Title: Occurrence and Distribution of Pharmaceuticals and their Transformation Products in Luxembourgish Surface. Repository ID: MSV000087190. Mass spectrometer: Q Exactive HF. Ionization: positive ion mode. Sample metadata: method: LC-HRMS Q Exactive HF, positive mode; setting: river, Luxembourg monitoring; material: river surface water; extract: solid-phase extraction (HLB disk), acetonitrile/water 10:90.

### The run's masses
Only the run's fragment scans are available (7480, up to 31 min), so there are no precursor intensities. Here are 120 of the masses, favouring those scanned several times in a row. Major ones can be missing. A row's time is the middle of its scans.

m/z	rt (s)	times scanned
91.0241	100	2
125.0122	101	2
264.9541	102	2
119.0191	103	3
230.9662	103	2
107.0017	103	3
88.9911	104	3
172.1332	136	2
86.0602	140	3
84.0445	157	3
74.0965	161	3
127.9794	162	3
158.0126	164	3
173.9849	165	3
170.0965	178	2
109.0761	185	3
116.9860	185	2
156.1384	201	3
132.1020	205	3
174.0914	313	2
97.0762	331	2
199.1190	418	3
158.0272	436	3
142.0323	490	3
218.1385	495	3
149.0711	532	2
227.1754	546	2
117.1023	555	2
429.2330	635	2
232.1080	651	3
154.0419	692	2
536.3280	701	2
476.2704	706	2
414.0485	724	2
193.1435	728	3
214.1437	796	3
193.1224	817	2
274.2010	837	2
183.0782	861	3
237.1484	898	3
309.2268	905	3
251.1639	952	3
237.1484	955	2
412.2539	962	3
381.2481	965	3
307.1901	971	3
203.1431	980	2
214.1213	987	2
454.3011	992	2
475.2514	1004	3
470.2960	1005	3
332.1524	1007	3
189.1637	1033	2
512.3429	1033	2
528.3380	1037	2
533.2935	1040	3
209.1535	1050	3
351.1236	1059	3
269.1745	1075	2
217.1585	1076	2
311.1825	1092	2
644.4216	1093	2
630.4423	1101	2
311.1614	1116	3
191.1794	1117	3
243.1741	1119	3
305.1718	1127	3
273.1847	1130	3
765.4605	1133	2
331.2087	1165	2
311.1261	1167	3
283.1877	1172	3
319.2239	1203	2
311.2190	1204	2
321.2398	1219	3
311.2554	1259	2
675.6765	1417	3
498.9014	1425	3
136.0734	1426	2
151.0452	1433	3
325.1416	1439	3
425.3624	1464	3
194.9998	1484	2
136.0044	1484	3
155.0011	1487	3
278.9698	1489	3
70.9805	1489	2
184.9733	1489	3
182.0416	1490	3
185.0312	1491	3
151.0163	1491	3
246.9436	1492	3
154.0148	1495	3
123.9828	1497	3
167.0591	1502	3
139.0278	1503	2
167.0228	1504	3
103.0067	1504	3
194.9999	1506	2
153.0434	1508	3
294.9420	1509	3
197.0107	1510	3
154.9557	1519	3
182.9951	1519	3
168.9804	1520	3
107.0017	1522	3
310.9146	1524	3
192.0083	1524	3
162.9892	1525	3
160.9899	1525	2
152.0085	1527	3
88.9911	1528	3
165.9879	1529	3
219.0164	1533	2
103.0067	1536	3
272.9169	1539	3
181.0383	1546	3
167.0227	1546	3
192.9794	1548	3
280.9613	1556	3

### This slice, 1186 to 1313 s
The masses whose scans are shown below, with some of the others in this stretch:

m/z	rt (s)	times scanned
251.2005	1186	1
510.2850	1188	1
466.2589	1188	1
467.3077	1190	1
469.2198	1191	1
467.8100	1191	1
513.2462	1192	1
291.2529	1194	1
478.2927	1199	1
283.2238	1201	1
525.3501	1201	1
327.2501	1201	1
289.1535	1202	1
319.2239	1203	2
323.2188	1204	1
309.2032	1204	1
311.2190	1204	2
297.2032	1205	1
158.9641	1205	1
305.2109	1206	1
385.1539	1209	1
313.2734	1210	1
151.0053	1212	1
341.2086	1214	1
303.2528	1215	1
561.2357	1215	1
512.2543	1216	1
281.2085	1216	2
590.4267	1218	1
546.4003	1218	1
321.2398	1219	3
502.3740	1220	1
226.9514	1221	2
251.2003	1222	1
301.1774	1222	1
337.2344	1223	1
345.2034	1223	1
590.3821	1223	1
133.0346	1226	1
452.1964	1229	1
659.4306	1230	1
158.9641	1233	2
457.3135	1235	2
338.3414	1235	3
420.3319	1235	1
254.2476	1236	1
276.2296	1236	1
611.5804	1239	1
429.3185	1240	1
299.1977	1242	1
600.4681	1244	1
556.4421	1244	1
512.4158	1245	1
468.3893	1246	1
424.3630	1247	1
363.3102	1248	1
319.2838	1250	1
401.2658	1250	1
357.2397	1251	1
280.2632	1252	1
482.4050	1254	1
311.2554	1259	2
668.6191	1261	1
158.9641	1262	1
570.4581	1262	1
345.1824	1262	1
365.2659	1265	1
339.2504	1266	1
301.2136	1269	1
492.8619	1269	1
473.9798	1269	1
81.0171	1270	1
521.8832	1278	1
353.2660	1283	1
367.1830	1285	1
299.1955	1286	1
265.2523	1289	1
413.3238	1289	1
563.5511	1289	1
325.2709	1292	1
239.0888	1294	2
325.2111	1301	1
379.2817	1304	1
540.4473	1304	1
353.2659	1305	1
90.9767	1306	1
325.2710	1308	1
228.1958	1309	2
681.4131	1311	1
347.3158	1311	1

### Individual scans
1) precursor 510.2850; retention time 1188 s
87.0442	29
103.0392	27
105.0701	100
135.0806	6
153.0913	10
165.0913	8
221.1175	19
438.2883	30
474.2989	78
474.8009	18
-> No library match. No confident formula. Low-mass fragments fit 135.0806 C9H11O+, 105.0701 C8H9+, 103.0392 C4H7O3+, 87.0442 C4H7O2+.

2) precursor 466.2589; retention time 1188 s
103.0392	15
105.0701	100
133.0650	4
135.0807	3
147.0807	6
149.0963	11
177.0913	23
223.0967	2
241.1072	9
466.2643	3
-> C28H36NO5+; most likely C28H32O5 as [M+NH4]+. No structure assigned.
Peak assignments:
- m/z 103.0392 C4H7O3+
- m/z 105.0701 C8H9+
- m/z 133.0650 C9H9O+
- m/z 147.0807 C10H11O+
- m/z 149.0963 C10H13O+
- m/z 177.0913 C11H13O2+
- m/z 241.1072 C12H17O5+
- m/z 466.2643 C28H36NO5+ precursor

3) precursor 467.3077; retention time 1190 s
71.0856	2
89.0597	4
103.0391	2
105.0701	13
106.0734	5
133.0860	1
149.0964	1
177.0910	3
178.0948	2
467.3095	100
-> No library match. No confident formula. Low-mass fragments fit 149.0964 C10H13O+, 133.0860 C6H13O3+, 105.0701 C8H9+, 103.0391 C4H7O3+, 89.0597 C4H9O2+, 71.0856 C5H11+. Often a marker: 89.0597 (polyethylene glycol unit); isomers are possible.

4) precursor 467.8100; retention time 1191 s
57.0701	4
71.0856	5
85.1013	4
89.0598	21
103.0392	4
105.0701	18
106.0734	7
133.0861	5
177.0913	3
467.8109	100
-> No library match. No confident formula. Low-mass fragments fit 133.0861 C6H13O3+, 105.0701 C8H9+, 103.0392 C4H7O3+, 89.0598 C4H9O2+, 85.1013 C6H13+, 71.0856 C5H11+, 57.0701 C4H9+. Often a marker: 133.0861 (polyethylene glycol unit), 89.0598 (polyethylene glycol unit); isomers are possible.

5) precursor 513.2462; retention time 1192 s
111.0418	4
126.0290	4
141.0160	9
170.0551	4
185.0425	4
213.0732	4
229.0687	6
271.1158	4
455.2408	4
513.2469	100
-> C27H38NaO8+; most likely C27H38O8 as [M+Na]+. No structure assigned.
Peak assignments:
- m/z 111.0418 C4H8NaO2+
- m/z 141.0160 C4H6NaO4+
- m/z 185.0425 C6H10NaO5+
- m/z 213.0732 C8H14NaO5+
- m/z 229.0687 C8H14NaO6+
- m/z 271.1158 C11H20NaO6+
- m/z 455.2408 C25H36NaO6+ loss of C2H2O2
- m/z 513.2469 C27H38NaO8+ precursor

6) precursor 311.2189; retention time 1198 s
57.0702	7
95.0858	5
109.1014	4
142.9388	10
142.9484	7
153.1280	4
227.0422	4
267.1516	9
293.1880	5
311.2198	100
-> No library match. No confident formula. Low-mass fragments fit 109.1014 C8H13+, 95.0858 C7H11+, 57.0702 C4H9+.

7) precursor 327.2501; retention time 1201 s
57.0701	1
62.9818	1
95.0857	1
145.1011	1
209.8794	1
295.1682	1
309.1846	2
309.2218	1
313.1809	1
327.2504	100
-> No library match. No confident formula. Low-mass fragments fit 95.0857 C7H11+, 57.0701 C4H9+.

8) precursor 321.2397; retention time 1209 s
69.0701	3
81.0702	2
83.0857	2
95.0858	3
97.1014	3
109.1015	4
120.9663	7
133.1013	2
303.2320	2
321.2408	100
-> Best ion formula, uncertain: C18H34NaO3+.
Peak assignments:
- m/z 69.0701 C5H9+
- m/z 81.0702 C6H9+
- m/z 83.0857 C6H11+
- m/z 95.0858 C7H11+
- m/z 97.1014 C7H13+
- m/z 109.1015 C8H13+
- m/z 133.1013 C10H13+
- m/z 321.2408 C18H34NaO3+ precursor

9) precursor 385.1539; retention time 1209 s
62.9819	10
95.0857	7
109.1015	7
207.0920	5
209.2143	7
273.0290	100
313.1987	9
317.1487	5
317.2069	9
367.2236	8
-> Tentatively 2-Ethylhexyl diphenyl phosphate, CCCCC(CC)COP(=O)(Oc1ccccc1)Oc1ccccc1 (C20H27O4P, [M+Na]+).
Candidates for C20H27O4P [M+Na]+, with the chance of each:
- 2-Ethylhexyl diphenyl phosphate, CCCCC(CC)COP(=O)(Oc1ccccc1)Oc1ccccc1 (0.65)
- not listed (0.35)
Peak assignments:
- m/z 95.0857 C7H11+
- m/z 109.1015 C8H13+
- m/z 273.0290 C12H11NaO4P+

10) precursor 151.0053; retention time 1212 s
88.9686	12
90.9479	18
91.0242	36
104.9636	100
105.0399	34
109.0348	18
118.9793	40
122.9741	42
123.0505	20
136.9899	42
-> Probably not a sample metabolite as such: iron adduct ion, FeC3H11O3+.

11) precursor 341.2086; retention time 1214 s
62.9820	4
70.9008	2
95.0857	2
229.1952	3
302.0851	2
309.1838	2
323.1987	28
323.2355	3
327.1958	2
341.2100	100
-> Best ion formula, uncertain: C17H34KO4+. This ion alone may not settle the call.
Peak assignments:
- m/z 95.0857 C7H11+
- m/z 229.1952 C17H25+
- m/z 309.1838 C16H30KO3+ loss of CH4O
- m/z 323.1987 C17H32KO3+ loss of H2O
- m/z 341.2100 C17H34KO4+ precursor

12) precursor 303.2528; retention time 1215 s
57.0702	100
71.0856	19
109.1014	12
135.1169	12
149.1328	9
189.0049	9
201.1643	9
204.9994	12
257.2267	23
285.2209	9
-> C17H35O4+; most likely C17H34O4 as [M+H]+. No structure assigned.
Peak assignments:
- m/z 57.0702 C4H9+
- m/z 71.0856 C5H11+
- m/z 109.1014 C8H13+
- m/z 135.1169 C10H15+
- m/z 149.1328 C11H17+
- m/z 201.1643 C15H21+

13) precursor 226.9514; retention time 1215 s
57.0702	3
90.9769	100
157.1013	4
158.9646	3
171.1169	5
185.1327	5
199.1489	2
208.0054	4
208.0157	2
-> Likely salt cluster ion.

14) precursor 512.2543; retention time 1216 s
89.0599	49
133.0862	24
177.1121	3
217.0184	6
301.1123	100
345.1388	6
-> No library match. No confident formula. Low-mass fragments fit 133.0862 C6H13O3+, 89.0599 C4H9O2+. Often a marker: 133.0862 (polyethylene glycol unit), 89.0599 (polyethylene glycol unit); isomers are possible.

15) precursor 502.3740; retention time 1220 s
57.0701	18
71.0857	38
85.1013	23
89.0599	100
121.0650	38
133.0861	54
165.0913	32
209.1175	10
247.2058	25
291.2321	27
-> C27H52NO7+; most likely C27H48O7 as [M+NH4]+. No structure assigned. Class: Benzene and substituted derivatives.
Candidates for C27H48O7 [M+NH4]+, with the chance of each:
- CCCCCCC(C)(C)c1ccc(OCCOCCOCCOCCOCCOCCO)cc1 (0.21)
- CCCCCCCCCc1ccc(OCCOCCOCCOCCOCCOCCO)cc1 (0.14)
- not listed (0.65)
Peak assignments:
- m/z 57.0701 C4H9+
- m/z 71.0857 C5H11+
- m/z 85.1013 C6H13+
- m/z 121.0650 C8H9O+
- m/z 165.0913 C10H13O2+
- m/z 209.1175 C12H17O3+
- m/z 247.2058 C17H27O+

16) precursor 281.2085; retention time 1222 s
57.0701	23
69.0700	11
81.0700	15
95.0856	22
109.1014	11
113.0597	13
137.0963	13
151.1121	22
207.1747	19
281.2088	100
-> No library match. No confident formula. Low-mass fragments fit 81.0700 C6H9+, 69.0700 C5H9+, 57.0701 C4H9+.

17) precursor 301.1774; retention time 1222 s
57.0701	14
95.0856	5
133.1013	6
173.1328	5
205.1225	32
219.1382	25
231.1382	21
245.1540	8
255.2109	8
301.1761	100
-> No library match. No confident formula. Low-mass fragments fit 173.1328 C13H17+, 133.1013 C10H13+, 95.0856 C7H11+, 57.0701 C4H9+.

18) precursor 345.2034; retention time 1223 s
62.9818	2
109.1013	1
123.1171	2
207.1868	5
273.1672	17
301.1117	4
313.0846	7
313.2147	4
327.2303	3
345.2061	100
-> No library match. No confident formula. Low-mass fragments fit 123.1171 C9H15+, 109.1013 C8H13+.

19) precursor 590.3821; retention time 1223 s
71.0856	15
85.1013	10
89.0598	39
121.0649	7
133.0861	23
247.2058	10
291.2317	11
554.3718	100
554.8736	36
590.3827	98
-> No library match. No confident formula. Low-mass fragments fit 133.0861 C6H13O3+, 121.0649 C8H9O+, 89.0598 C4H9O2+, 85.1013 C6H13+, 71.0856 C5H11+. Often a marker: 133.0861 (polyethylene glycol unit), 89.0598 (polyethylene glycol unit); isomers are possible.

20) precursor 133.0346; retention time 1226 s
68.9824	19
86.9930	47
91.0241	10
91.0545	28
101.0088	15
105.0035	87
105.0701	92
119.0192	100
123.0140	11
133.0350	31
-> Probably not a sample metabolite as such: magnesium adduct ion, MgC3H9O4+.

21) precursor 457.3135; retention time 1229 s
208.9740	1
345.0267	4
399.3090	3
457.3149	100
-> Best ion formula, uncertain: C23H46NaO7+. A better scan would help confirm this.

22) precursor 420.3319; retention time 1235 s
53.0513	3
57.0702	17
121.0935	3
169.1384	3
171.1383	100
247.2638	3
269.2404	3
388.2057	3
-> Best ion formula, uncertain: C22H46NO6+.
Candidates for C22H42O6 [M+NH4]+, with the chance of each:
- Triethylene glycol bis(2-ethylhexanoate), CCCCC(CC)C(=O)OCCOCCOCCOC(=O)C(CC)CCCC (0.25)
- 2-[2-[2-(2-ethylhexanoyloxy)ethoxy]ethoxy]ethyl octanoate, CCCCCCCC(=O)OCCOCCOCCOC(=O)C(CC)CCCC (0.04)
- not listed (0.71)
Peak assignments:
- m/z 57.0702 C4H9+
- m/z 171.1383 C10H19O2+

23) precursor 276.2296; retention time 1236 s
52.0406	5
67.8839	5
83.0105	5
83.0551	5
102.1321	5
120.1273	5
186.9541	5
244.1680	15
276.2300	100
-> The ion is C16H31NNaO+. This ion alone may not settle the call.

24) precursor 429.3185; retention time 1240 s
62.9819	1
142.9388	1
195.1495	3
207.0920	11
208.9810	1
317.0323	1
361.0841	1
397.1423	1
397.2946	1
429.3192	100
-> Best ion formula, uncertain: C22H46NaO6+. This ion alone may not settle the call.

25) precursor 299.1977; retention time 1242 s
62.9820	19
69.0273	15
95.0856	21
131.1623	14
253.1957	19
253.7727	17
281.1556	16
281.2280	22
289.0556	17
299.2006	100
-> The ion is C18H28NaO2+. This ion alone may not settle the call.

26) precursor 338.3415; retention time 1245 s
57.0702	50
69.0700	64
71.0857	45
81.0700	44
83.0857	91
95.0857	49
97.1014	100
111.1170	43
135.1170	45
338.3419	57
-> C22H44NO+; most likely C22H43NO as [M+H]+. No structure assigned. Class: Fatty Acyls.
Peak assignments:
- m/z 57.0702 C4H9+
- m/z 69.0700 C5H9+
- m/z 71.0857 C5H11+
- m/z 81.0700 C6H9+
- m/z 83.0857 C6H11+
- m/z 95.0857 C7H11+
- m/z 97.1014 C7H13+
- m/z 111.1170 C8H15+
- m/z 135.1170 C10H15+
- m/z 338.3419 C22H44NO+ precursor

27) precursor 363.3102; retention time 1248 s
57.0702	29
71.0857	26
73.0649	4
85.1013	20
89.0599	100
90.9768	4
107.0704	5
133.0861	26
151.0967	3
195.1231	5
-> 3,6,9,12-Tetraoxatetracosan-1-ol, C20H42O5, [M+H]+, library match (level 2). SMILES C(C)CCCCCCCCCCOCCOCCOCCOCCO Chain isomers are possible.
Peak assignments:
- m/z 57.0702 C4H9+
- m/z 71.0857 C5H11+
- m/z 73.0649 C4H9O+
- m/z 85.1013 C6H13+
- m/z 107.0704 C4H11O3+
- m/z 151.0967 C6H15O4+
- m/z 195.1231 C8H19O5+

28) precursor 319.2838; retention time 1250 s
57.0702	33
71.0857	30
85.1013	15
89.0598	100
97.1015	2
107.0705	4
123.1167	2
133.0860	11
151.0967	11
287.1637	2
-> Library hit: Triethylene Glycol Monododecyl Ether; C18H38O4; [M+H]+; OCCOCCOCCOCCCCCCCCCCCC. The spectrum does not place double bonds or branches.
Peak assignments:
- m/z 57.0702 C4H9+
- m/z 71.0857 C5H11+
- m/z 85.1013 C6H13+
- m/z 97.1015 C7H13+
- m/z 107.0705 C4H11O3+
- m/z 151.0967 C6H15O4+

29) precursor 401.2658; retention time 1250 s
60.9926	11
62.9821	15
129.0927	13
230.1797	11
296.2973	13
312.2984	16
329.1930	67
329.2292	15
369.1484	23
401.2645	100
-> Comes out with scan 27, and the two masses fit one molecule, C20H42O5, as [M+H]+ there and [M+K]+ here. The ion is then C20H42KO5+.

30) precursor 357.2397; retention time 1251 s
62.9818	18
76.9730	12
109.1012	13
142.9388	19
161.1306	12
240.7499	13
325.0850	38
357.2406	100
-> Comes out with scan 28, and the two masses fit one molecule, C18H38O4, as [M+H]+ there and [M+K]+ here. That would make the ion C18H38KO4+.

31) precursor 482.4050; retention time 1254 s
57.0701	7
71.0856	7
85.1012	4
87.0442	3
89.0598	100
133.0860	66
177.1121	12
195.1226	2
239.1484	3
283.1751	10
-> C25H56NO7+; most likely C25H52O7 as [M+NH4]+. No structure assigned. Class: Organooxygen compounds.
Candidates for C25H52O7 [M+NH4]+, with the chance of each:
- CCCCCCCCCCCCCOCCOCCOCCOCCOCCOCCO (0.27)
- CCCCCCCCCCCC(C)OCCOCCOCCOCCOCCOCCO (in silico) (0.08)
- not listed (0.65)
Peak assignments:
- m/z 57.0701 C4H9+
- m/z 71.0856 C5H11+
- m/z 85.1012 C6H13+
- m/z 283.1751 C12H27O7+

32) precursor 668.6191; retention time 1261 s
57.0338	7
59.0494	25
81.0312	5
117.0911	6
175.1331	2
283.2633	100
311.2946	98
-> Best ion formula, uncertain: C41H82NO5+.
Peak assignments:
- m/z 57.0338 C3H5O+
- m/z 59.0494 C3H7O+
- m/z 117.0911 C6H13O2+
- m/z 283.2633 C18H35O2+
- m/z 311.2946 C20H39O2+

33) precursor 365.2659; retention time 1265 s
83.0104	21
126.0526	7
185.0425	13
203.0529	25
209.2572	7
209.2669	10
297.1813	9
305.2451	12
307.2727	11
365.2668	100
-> The ion is C20H38NaO4+. A better scan would help confirm this.

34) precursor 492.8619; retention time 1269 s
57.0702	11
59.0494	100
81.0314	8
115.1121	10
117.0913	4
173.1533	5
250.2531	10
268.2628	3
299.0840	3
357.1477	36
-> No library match. No confident formula. Low-mass fragments fit 115.1121 C7H15O+, 59.0494 C3H7O+, 57.0702 C4H9+.

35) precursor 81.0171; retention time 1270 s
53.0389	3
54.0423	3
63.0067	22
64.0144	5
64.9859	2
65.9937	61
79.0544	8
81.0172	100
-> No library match. No confident formula. Mass differences fit H2O to 63.0067.

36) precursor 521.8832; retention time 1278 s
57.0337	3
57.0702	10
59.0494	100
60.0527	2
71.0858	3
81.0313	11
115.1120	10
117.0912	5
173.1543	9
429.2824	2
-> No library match. No confident formula. Low-mass fragments fit 173.1543 C10H21O2+, 117.0912 C6H13O2+, 115.1120 C7H15O+, 59.0494 C3H7O+, 57.0702 C4H9+.

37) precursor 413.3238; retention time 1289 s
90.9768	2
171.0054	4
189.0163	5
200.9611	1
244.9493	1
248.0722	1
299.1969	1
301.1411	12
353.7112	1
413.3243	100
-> The ion is C22H46NaO5+. This ion alone may not settle the call.

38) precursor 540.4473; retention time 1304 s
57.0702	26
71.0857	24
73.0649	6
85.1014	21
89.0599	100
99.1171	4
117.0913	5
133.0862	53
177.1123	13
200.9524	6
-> [M+NH4]+ of C28H58O8; a weak lead is CCCCCCCCCCCCCCOCCOCCOCCOCCOCCOCCOCCO or something close to it. Class: Organooxygen compounds.
Peak assignments:
- m/z 57.0702 C4H9+
- m/z 71.0857 C5H11+
- m/z 73.0649 C4H9O+
- m/z 85.1014 C6H13+
- m/z 99.1171 C7H15+
- m/z 117.0913 C6H13O2+

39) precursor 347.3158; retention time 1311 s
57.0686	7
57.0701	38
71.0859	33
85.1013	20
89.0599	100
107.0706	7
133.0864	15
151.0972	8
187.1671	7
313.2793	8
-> [M+H]+ of C20H42O4; a weak lead is 2-[2-(2-tetradecoxyethoxy)ethoxy]ethanol, CCCCCCCCCCCCCCOCCOCCOCCO or something close to it. Class: Organooxygen compounds.
Peak assignments:
- m/z 57.0701 C4H9+
- m/z 71.0859 C5H11+
- m/z 85.1013 C6H13+
- m/z 107.0706 C4H11O3+
- m/z 151.0972 C6H15O4+

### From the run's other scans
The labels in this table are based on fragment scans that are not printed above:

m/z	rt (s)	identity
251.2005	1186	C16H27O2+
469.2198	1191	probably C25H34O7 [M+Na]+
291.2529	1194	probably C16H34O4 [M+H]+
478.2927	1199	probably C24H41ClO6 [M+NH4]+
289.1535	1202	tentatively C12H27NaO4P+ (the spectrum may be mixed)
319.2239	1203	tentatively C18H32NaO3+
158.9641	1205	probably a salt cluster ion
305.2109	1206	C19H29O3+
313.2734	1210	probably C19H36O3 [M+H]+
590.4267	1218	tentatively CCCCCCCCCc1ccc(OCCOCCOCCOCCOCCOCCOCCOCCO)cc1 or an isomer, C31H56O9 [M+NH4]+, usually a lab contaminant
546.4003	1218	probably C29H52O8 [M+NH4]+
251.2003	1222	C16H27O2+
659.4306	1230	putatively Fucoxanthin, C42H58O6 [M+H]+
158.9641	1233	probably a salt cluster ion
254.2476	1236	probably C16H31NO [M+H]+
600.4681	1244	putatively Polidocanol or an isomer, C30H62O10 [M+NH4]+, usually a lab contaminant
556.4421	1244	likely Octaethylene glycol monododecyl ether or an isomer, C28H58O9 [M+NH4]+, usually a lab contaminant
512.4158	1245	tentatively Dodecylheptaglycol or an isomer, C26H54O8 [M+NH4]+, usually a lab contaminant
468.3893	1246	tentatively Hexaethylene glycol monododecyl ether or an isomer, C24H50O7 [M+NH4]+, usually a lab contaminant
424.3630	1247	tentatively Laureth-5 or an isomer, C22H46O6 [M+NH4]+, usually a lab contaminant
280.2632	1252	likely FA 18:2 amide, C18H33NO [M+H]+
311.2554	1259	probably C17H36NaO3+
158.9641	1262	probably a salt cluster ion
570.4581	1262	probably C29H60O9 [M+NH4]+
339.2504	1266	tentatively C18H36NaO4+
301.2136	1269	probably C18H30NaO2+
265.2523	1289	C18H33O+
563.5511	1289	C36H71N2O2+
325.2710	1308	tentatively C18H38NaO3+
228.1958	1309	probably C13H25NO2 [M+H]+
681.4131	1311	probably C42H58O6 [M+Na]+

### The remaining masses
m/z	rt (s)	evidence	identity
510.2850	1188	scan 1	no label
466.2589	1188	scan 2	probably C28H32O5 [M+NH4]+
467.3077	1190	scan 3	no label
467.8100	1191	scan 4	no label
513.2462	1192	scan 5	probably C27H38O8 [M+Na]+
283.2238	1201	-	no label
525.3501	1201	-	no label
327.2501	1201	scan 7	no label
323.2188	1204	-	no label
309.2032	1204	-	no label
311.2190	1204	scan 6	no label
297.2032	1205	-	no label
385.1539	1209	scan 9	tentatively 2-Ethylhexyl diphenyl phosphate, C20H27O4P [M+Na]+, usually a lab contaminant
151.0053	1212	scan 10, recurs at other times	probably an iron adduct ion (perhaps background, or a peak's tail)
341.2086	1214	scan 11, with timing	probably [M+K]+ of the molecule that gives 303.2528 (C17H34O4)
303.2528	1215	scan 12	probably C17H34O4 [M+H]+
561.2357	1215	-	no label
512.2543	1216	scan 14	no label
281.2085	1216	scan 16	no label
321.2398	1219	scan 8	tentatively C18H34NaO3+
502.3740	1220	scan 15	probably C27H48O7 [M+NH4]+
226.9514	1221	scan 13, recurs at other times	probably a salt cluster ion (perhaps background, or a peak's tail)
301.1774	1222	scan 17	no label
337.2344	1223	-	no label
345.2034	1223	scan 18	no label
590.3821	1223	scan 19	no label
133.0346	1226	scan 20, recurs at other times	probably a magnesium adduct ion (perhaps background, or a peak's tail)
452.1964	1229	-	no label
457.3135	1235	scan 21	tentatively C23H46NaO7+
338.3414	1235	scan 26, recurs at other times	probably C22H43NO [M+H]+ (perhaps background, or a peak's tail)
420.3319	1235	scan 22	tentatively C22H46NO6+
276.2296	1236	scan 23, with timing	probably [M+Na]+ of the molecule that gives 254.2476 (C16H31NO)
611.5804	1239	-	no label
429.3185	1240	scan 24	tentatively C22H46NaO6+
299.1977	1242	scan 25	probably C18H28NaO2+
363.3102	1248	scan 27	putatively 3,6,9,12-Tetraoxatetracosan-1-ol or an isomer, C20H42O5 [M+H]+, usually a lab contaminant
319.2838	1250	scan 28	putatively Triethylene Glycol Monododecyl Ether or an isomer, C18H38O4 [M+H]+, usually a lab contaminant
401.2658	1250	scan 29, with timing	probably [M+K]+ of the molecule that gives 363.3102 (putatively 3,6,9,12-Tetraoxatetracosan-1-ol or an isomer), usually a lab contaminant
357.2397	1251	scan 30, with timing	probably [M+K]+ of the molecule that gives 319.2838 (putatively Triethylene Glycol Monododecyl Ether or an isomer), usually a lab contaminant
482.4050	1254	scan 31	probably C25H52O7 [M+NH4]+
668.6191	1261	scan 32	tentatively C41H82NO5+
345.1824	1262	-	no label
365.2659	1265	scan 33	probably C20H38NaO4+
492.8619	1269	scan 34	no label
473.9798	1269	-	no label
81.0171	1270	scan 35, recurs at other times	no label (perhaps background, or a peak's tail)
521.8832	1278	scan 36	no label
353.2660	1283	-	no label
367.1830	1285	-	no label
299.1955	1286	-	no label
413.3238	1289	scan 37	probably C22H46NaO5+
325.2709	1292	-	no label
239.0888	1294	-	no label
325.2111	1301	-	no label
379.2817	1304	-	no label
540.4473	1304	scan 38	tentatively CCCCCCCCCCCCCCOCCOCCOCCOCCOCCOCCOCCO or an isomer, C28H58O8 [M+NH4]+, usually a lab contaminant
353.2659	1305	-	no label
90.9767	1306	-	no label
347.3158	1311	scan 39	tentatively 2-[2-(2-tetradecoxyethoxy)ethoxy]ethanol or an isomer, C20H42O4 [M+H]+, usually a lab contaminant

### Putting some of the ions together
- At 1215 s, 2 masses probably come from one molecule, C17H34O4: 303.2528 [M+H]+ and 341.2086 [M+K]+.
- At 1236 s, 2 masses probably come from one molecule, C16H31NO: 254.2476 [M+H]+ and 276.2296 [M+Na]+.
- At 1248 s, 2 masses probably come from one molecule, putatively 3,6,9,12-Tetraoxatetracosan-1-ol or an isomer (C20H42O5), usually a lab contaminant: 363.3102 [M+H]+ and 401.2658 [M+K]+.
- At 1250 s, 2 masses probably come from one molecule, putatively Triethylene Glycol Monododecyl Ether or an isomer (C18H38O4), usually a lab contaminant: 319.2838 [M+H]+ and 357.2397 [M+K]+.